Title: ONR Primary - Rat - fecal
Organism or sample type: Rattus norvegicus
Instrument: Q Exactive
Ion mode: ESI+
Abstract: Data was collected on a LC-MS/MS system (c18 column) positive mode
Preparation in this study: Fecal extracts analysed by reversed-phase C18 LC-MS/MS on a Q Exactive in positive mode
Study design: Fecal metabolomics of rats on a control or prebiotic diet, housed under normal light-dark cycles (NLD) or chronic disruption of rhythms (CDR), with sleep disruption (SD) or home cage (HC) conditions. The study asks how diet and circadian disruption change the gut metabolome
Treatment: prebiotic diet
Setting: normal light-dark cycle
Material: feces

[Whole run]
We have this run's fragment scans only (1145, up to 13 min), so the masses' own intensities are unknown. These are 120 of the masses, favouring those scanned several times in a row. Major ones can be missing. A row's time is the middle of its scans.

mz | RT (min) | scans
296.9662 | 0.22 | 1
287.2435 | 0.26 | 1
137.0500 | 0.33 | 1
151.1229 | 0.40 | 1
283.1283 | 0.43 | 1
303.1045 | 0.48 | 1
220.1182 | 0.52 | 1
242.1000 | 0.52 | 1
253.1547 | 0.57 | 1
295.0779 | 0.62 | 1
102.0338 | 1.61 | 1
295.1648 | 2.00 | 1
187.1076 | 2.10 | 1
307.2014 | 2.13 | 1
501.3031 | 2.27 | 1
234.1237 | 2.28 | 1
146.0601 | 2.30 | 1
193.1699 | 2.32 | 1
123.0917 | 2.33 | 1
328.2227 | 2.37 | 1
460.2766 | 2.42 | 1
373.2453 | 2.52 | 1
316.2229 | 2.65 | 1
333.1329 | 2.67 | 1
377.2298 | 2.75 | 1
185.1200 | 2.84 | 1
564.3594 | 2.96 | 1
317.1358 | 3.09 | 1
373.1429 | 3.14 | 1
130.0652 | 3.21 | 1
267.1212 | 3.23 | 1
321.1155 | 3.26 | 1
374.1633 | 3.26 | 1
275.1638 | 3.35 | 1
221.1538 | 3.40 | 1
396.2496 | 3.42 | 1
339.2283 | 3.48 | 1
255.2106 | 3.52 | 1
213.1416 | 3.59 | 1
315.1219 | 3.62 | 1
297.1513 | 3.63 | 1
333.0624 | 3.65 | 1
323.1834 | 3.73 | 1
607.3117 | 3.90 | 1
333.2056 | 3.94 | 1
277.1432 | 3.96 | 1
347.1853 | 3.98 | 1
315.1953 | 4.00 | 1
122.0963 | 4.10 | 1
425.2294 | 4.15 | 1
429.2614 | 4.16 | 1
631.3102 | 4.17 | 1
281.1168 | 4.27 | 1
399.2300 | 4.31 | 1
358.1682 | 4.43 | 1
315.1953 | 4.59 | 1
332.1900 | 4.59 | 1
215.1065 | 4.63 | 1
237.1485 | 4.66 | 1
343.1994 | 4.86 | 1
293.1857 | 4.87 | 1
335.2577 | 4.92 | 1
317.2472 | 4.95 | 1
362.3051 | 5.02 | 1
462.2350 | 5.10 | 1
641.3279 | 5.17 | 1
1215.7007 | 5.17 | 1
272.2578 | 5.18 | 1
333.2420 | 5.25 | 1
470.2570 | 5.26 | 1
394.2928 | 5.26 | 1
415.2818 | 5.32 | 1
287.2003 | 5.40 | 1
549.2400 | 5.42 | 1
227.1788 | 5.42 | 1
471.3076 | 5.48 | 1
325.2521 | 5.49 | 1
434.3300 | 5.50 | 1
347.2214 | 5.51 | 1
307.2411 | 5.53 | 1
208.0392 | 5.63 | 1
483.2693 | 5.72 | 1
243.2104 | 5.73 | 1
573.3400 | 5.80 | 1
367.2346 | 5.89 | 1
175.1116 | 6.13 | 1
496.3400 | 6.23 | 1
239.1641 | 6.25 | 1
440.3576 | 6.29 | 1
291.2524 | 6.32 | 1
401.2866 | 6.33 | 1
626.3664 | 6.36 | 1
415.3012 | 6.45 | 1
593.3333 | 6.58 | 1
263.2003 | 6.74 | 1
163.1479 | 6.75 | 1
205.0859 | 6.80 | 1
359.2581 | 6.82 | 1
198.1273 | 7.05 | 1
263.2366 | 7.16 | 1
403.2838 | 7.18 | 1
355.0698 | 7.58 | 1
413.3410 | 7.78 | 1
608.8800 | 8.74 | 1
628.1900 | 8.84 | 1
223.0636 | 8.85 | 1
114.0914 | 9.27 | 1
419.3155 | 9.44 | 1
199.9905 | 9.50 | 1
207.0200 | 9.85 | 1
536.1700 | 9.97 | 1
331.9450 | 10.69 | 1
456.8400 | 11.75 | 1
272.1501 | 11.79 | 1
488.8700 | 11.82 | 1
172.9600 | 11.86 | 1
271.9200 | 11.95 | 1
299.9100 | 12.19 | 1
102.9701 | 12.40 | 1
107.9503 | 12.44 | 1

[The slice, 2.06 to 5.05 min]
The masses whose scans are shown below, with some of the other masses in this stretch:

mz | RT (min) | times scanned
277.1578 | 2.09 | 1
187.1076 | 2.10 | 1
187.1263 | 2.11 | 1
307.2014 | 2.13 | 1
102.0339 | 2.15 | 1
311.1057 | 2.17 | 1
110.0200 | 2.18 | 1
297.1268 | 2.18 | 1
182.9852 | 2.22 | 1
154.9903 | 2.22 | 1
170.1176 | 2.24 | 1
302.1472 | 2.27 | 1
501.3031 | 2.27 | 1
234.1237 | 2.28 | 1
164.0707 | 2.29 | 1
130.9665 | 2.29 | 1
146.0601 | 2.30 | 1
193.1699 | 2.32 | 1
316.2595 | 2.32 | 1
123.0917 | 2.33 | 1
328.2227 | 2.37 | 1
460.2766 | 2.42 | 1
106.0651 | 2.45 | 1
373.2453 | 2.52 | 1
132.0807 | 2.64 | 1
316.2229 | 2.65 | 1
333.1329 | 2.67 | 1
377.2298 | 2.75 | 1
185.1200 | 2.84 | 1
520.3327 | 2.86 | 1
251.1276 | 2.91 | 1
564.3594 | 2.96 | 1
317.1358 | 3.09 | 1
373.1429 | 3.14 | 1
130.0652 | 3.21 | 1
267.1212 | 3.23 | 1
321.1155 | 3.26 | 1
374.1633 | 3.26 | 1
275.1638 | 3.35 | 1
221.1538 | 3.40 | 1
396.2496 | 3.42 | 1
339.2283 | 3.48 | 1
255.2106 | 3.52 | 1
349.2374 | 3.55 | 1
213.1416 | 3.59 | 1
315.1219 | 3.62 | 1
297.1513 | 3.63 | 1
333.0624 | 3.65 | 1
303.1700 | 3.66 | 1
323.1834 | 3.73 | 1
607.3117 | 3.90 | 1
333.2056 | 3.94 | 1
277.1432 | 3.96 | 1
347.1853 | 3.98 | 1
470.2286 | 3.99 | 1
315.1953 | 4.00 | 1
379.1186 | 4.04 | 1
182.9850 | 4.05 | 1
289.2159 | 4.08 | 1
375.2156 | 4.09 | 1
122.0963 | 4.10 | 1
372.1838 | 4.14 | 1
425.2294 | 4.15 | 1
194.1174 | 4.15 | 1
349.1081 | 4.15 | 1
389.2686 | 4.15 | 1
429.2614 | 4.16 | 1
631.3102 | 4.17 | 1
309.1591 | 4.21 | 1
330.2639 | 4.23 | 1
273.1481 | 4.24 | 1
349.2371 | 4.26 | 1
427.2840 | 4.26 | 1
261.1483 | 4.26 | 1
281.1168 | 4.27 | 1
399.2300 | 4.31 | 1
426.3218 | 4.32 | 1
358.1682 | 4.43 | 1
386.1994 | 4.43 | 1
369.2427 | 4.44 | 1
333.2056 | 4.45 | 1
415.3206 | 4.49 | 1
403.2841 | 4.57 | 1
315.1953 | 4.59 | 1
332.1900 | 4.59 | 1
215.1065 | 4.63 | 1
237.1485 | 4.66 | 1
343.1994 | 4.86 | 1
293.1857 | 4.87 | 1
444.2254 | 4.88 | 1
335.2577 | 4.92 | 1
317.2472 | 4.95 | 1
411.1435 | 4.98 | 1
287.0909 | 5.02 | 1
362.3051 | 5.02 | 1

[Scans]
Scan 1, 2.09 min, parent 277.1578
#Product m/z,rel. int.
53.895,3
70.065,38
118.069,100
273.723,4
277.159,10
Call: Best ion formula, uncertain: C12H25N2O3S+. Estimated probability 0.68.
Structure candidates for C12H24N2O3S [M+H]+, most likely first: CNC(CCSC)C(=O)NC(CC(C)C)C(=O)O (in silico), p=0.10 | CCC(C)C(NC(=O)C(CCSC)NC)C(=O)O (in silico), p=0.03 | CSCCCC(N)C(=O)NC(CC(C)C)C(=O)O (in silico), p=0.03 | none of these, p=0.84

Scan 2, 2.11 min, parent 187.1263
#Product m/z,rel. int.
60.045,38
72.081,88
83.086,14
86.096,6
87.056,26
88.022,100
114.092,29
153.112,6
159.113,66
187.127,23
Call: [M+H]+ of C9H18N2S; best candidate, uncertain: 3-cyclohexyl-1,1-dimethylthiourea, CN(C)C(=S)NC1CCCCC1. Estimated probability 0.56.
Structure candidates for C9H18N2S [M+H]+, most likely first: 3-cyclohexyl-1,1-dimethylthiourea, CN(C)C(=S)NC1CCCCC1, p=0.56 | none of these, p=0.44

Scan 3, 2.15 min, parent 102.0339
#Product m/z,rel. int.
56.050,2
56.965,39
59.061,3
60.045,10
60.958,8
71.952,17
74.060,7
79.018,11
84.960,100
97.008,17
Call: Formula: undetermined. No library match.

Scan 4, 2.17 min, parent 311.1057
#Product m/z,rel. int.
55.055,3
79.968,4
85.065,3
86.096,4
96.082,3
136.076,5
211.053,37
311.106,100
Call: Low-mass fragments fit 136.076 C8H10NO+, 96.082 C6H10N+, 86.096 C5H12N+, 85.065 C5H9O+, 55.055 C4H7+. Formula candidates: C14H19N2O4S+, score 0.74. If right, neutral C14H18N2O4S, [M+H]+. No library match.

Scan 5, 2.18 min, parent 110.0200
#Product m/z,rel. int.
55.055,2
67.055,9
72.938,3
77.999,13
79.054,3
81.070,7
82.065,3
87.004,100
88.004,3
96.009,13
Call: Likely inorganic or metal-containing ion. A better scan would help confirm this. Estimated probability 0.90.

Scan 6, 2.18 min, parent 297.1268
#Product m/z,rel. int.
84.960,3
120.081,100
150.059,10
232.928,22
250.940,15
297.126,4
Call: Likely H-Phe-Met-OH, CSCCC(NC(=O)C(N)Cc1ccccc1)C(=O)O or a close isomer (C14H20N2O3S, [M+H]+). Estimated probability 0.74.

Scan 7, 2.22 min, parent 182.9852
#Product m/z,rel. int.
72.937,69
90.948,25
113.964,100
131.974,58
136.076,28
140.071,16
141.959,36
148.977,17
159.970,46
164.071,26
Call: Likely inorganic or metal-containing ion. Estimated probability 0.80.

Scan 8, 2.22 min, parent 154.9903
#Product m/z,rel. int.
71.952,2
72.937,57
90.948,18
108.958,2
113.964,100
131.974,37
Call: Likely inorganic or metal-containing ion. Estimated probability 0.80.

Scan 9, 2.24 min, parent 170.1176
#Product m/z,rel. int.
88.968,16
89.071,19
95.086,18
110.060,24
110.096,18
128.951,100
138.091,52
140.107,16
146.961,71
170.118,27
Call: Losses from the precursor: CH2O to 140.107, CH4O to 138.091, C2H4O2 to 110.096, C2H5NO2 to 95.086. C9H16NO2+; most likely C9H15NO2 as [M+H]+. No structure assigned. Much of the strong signal is not assigned to this ion.

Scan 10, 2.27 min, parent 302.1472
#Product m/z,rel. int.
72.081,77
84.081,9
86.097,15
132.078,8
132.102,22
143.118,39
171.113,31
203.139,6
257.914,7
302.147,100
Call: Low-mass fragments fit 171.113 C8H15N2O2+, 132.102 C6H14NO2+, 86.097 C5H12N+, 84.081 C5H10N+, 72.081 C4H10N+. Commonly read as 86.097 (leucine or isoleucine immonium), though other structures fit. Formula: undetermined. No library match.

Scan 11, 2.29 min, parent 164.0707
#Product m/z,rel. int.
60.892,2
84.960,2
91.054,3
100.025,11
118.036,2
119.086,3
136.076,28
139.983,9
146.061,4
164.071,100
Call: Losses from the precursor: H2O to 146.061, CO to 136.076. Best ion formula, uncertain: C9H10NO2+. A better scan would help confirm this. Estimated probability 0.87.
Structure candidates for C9H9NO2 [M+H]+, most likely first: CN1CC2=C(C(=O)CC=C2)C1=O, p=0.13 | O=CNC=Cc1ccc(O)cc1, p=0.11 | 4-(aziridin-1-yl)-5-methylcyclohexa-3,5-diene-1,2-dione, CC1=CC(=O)C(=O)C=C1N1CC1, p=0.05 | N-[(E)-2-(3-hydroxyphenyl)ethenyl]formamide, O=CNC=Cc1cccc(O)c1, p=0.05 | none of these, p=0.66

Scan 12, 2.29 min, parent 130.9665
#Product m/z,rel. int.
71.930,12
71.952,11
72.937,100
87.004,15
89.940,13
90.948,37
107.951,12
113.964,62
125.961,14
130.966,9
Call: Likely inorganic or metal-containing ion. Estimated probability 0.80.

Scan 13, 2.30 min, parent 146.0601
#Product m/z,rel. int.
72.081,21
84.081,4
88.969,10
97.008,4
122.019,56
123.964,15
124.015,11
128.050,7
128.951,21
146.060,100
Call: Losses from the precursor: H2O to 128.050. Best ion formula, uncertain: C9H8NO+. Much of the strong signal is not assigned to this ion.

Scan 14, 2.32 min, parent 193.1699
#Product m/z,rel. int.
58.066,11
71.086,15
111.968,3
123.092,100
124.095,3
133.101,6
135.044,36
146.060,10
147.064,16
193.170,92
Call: Best ion formula, uncertain: C12H21N2+. Estimated probability 0.88.

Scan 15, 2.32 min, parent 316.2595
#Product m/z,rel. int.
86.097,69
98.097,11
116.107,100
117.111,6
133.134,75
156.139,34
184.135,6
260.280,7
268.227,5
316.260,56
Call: C16H34N3O3+; most likely C16H33N3O3 as [M+H]+. No structure assigned. A better scan would help confirm this. Estimated probability 0.76.

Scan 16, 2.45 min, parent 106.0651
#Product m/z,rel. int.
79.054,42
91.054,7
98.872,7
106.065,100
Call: Ion formula C7H8N+; adduct and structure open. Estimated probability 0.99.

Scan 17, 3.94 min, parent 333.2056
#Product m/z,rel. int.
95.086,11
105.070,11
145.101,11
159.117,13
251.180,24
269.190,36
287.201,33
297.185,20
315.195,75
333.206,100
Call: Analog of 14-Hydroxy-Parthenolide (C=C1C(=O)OC2C1CCC(CO)=CCCC1(C)OC21); mass difference +68.0626, +C5H8. Ion C20H29O4+, neutral C20H28O4. Treat the relationship as a lead only.

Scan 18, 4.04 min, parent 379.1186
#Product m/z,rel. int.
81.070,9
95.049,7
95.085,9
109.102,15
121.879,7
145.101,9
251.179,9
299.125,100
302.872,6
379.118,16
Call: Low-mass fragments fit 145.101 C11H13+, 109.102 C8H13+, 95.085 C7H11+, 95.049 C6H7O+, 81.070 C6H9+. Formula candidates: C17H24NaO6S+, score 0.18. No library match.

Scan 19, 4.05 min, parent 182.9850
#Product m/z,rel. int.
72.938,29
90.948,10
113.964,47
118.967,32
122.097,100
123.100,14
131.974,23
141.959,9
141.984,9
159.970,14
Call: Likely inorganic or metal-containing ion. A better scan would help confirm this. Estimated probability 0.78.

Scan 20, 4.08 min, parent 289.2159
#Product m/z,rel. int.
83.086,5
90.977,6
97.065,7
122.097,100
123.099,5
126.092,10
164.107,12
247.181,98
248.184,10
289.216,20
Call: Ion formula C19H29O2+; adduct and structure open. A better scan would help confirm this. Much of the strong signal is not assigned to this ion.

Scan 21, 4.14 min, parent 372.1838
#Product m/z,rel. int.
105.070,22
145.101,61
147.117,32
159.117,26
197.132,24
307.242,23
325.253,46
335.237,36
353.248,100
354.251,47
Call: Low-mass fragments fit 159.117 C12H15+, 147.117 C11H15+, 145.101 C11H13+, 105.070 C8H9+. Formula: undetermined. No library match.

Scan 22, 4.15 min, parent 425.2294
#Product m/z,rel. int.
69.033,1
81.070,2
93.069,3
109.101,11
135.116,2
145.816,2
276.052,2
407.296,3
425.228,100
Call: Best ion formula, uncertain: C24H34NaO5+. This ion alone may not settle the call. Estimated probability 0.77.

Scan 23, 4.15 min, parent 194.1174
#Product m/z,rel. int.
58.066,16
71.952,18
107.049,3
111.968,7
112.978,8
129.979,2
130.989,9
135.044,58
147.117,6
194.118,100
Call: Losses from the precursor: C3H9N to 135.044. C11H16NO2+; most likely C11H16NO2 as [M]+. No structure assigned. Estimated probability 0.80.
Structure candidates for C11H16NO2 [M]+, most likely first: (4-carboxyphenyl)methyl-trimethylazanium, C[N+](C)(C)Cc1ccc(C(=O)O)cc1, p=0.48 | (3-carboxyphenyl)methyl-trimethylazanium, C[N+](C)(C)Cc1cccc(C(=O)O)c1, p=0.03 | none of these, p=0.49

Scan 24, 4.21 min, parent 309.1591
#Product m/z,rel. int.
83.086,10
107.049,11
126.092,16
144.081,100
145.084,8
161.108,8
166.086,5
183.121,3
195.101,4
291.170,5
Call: Best ion formula, uncertain: C19H21N2O2+. Estimated probability 0.68.

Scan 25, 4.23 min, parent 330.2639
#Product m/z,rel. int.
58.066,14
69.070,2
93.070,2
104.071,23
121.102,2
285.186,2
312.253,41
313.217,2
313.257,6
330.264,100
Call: Ion formula C18H36NO4+; adduct and structure open. Estimated probability 1.00. Class: Carboxylic acids and derivatives.
Structure candidates for C18H35NO4 [M+H]+, most likely first: C[N+](C)(CCCCCCCCCCCCCC(=O)O)CC(=O)[O-] (in silico), p=0.12 | none of these, p=0.88

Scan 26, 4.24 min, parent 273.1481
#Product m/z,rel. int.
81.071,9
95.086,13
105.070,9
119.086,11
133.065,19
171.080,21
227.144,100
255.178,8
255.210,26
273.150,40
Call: Ion formula C17H21O3+; adduct and structure open. Estimated probability 0.97.

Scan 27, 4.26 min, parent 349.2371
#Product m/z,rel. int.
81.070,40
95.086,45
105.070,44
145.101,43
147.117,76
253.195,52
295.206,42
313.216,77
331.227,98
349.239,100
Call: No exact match. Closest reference: Alfaxalone, CC(=O)C1CCC2C3CCC4CC(O)CCC4(C)C3C(=O)CC12C ([M+H]+ 333.2424), shifted by +15.9949 (+O). That gives C21H32O4 ([M+H]+). The scaffold is a hypothesis.

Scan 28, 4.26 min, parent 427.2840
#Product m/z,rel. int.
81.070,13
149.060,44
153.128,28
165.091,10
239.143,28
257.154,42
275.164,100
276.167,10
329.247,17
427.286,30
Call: Best ion formula, uncertain: C27H39O4+. Estimated probability 0.87.

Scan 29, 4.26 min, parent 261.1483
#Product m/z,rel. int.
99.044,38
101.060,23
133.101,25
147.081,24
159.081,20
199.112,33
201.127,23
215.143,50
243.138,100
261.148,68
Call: C16H21O3+; most likely C16H20O3 as [M+H]+. No structure assigned. Estimated probability 0.81.
Structure candidates, most likely first: CC(O)C=CC1C=CC(=O)C1=CCCCCCC(=O)O as [M+H-H2O]+, p=0.05 | CC=CCC1C=CC(=O)C1=CCC1CCCC(=O)O1 as [M+H]+, p=0.05 | none of these, p=0.90

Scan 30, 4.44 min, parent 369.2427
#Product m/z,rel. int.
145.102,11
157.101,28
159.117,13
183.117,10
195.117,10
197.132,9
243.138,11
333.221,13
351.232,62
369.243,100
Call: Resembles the [M+H-2H2O]+ spectrum of Cygnocholic acid (CC(CCC(=O)O)C1CC(O)C2C3C(O)CC4CC(O)CCC4(C)C3CCC12C, m/z 373.2737); the precursor differs by -H4. Ion formula C24H33O3+. The link is tentative.

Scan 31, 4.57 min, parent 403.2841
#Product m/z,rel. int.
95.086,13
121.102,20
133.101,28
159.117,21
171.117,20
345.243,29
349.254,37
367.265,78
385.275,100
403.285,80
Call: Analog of Carda-5,20(22)-dienolide, 3,14-dihydroxy-, (3beta,9xi)- (CC12CCC(O)CC1=CCC1C2CCC2(C)C(C3=CC(=O)OC3)CCC12O); mass difference +30.0470, +C2H6. That gives C25H38O4 ([M+H]+). The link is tentative.

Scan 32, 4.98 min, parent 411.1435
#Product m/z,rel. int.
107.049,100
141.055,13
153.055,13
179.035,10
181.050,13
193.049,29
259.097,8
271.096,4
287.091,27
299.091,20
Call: C23H23O7+; most likely C23H22O7 as [M+H]+. No structure assigned. Estimated probability 0.98.

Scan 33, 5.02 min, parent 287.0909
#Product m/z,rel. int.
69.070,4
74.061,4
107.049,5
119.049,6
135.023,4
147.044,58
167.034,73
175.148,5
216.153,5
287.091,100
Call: Ion formula C16H15O5+; adduct and structure open. Estimated probability 1.00.

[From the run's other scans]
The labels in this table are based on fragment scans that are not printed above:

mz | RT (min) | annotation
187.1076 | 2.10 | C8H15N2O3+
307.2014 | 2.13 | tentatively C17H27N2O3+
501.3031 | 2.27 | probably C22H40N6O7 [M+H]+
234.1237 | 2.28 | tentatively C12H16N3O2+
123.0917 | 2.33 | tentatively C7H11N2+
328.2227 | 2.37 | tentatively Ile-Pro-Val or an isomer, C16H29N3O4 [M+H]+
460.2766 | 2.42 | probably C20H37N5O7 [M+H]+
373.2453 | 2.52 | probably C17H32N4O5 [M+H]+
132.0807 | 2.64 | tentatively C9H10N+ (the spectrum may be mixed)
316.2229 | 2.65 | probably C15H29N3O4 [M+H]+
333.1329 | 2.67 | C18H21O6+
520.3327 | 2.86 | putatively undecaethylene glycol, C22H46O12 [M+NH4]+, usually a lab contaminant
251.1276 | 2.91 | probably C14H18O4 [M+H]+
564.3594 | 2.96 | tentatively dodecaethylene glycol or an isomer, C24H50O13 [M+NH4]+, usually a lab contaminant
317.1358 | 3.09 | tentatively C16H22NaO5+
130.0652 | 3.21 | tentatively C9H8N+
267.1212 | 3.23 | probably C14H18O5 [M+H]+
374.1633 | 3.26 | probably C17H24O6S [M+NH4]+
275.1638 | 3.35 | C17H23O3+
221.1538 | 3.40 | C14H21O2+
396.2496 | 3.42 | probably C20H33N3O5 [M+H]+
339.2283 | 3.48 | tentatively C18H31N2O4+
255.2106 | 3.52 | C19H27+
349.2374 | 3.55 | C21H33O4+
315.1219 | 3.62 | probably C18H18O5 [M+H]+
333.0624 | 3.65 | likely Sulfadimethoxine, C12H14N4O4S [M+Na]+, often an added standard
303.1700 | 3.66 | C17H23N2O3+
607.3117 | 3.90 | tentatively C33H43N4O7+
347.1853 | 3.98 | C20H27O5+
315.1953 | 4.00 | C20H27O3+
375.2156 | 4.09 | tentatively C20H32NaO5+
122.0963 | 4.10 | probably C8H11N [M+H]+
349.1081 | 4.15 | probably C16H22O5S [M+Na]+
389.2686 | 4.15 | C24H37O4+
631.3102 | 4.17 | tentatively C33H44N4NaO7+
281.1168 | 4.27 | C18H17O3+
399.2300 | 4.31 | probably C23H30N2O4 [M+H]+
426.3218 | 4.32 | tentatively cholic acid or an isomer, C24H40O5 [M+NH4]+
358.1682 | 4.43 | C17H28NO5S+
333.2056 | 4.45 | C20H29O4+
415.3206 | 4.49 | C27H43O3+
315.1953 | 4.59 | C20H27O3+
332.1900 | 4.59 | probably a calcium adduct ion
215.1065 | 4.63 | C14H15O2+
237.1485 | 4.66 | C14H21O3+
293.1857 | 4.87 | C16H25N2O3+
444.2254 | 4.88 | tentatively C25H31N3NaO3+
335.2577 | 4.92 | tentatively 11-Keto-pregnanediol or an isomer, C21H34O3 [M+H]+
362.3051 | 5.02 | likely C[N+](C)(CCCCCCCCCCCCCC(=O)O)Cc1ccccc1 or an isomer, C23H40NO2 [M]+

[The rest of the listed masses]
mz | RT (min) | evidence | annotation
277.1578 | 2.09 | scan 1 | tentatively C12H25N2O3S+
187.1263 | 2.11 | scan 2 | tentatively 3-cyclohexyl-1,1-dimethylthiourea, C9H18N2S [M+H]+
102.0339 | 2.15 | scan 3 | unknown
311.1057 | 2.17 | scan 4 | unknown
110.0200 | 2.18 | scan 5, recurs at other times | probably an inorganic or metal-containing ion (perhaps background, or a peak's tail)
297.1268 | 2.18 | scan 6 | likely H-Phe-Met-OH or an isomer, C14H20N2O3S [M+H]+
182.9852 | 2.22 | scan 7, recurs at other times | probably an inorganic or metal-containing ion (perhaps background, or a peak's tail)
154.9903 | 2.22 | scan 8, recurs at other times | probably an inorganic or metal-containing ion (perhaps background, or a peak's tail)
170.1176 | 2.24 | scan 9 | probably C9H15NO2 [M+H]+ (the spectrum may be mixed)
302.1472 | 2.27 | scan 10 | unknown
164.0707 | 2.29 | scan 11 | tentatively C9H10NO2+
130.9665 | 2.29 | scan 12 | probably an inorganic or metal-containing ion
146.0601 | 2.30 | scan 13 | tentatively C9H8NO+ (the spectrum may be mixed)
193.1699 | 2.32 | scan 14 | tentatively C12H21N2+
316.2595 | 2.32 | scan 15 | probably C16H33N3O3 [M+H]+
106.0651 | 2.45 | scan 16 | C7H8N+
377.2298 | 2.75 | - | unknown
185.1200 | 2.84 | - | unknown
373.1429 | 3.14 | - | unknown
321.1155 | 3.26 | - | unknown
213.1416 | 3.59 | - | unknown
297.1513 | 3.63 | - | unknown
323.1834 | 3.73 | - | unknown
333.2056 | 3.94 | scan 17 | C20H29O4+
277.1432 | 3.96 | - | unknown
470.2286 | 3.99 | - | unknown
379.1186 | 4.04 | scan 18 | unknown
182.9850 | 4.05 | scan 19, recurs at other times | probably an inorganic or metal-containing ion (perhaps background, or a peak's tail)
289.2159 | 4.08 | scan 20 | probably C19H29O2+ (the spectrum may be mixed)
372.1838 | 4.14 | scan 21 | unknown
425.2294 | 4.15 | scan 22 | tentatively C24H34NaO5+
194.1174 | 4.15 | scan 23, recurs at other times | probably C11H16NO2 [M]+ (perhaps background, or a peak's tail)
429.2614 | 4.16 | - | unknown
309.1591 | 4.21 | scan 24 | tentatively C19H21N2O2+
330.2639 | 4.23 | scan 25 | C18H36NO4+
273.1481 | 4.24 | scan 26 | C17H21O3+
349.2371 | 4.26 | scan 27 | probably C21H32O4 [M+H]+
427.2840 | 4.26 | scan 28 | tentatively C27H39O4+
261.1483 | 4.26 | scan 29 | probably C16H20O3 [M+H]+
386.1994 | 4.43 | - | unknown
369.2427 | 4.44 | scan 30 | C24H33O3+
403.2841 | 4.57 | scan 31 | probably C25H38O4 [M+H]+
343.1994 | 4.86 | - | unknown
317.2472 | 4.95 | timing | probably [M+H-H2O]+ of the molecule that gives 335.2577 (tentatively 11-Keto-pregnanediol or an isomer)
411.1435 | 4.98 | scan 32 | probably C23H22O7 [M+H]+
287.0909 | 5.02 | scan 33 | C16H15O5+

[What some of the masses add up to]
- At 4.92 min, 2 masses probably come from one molecule, tentatively 11-Keto-pregnanediol or an isomer (C21H34O3): 335.2577 [M+H]+ and 317.2472 [M+H-H2O]+.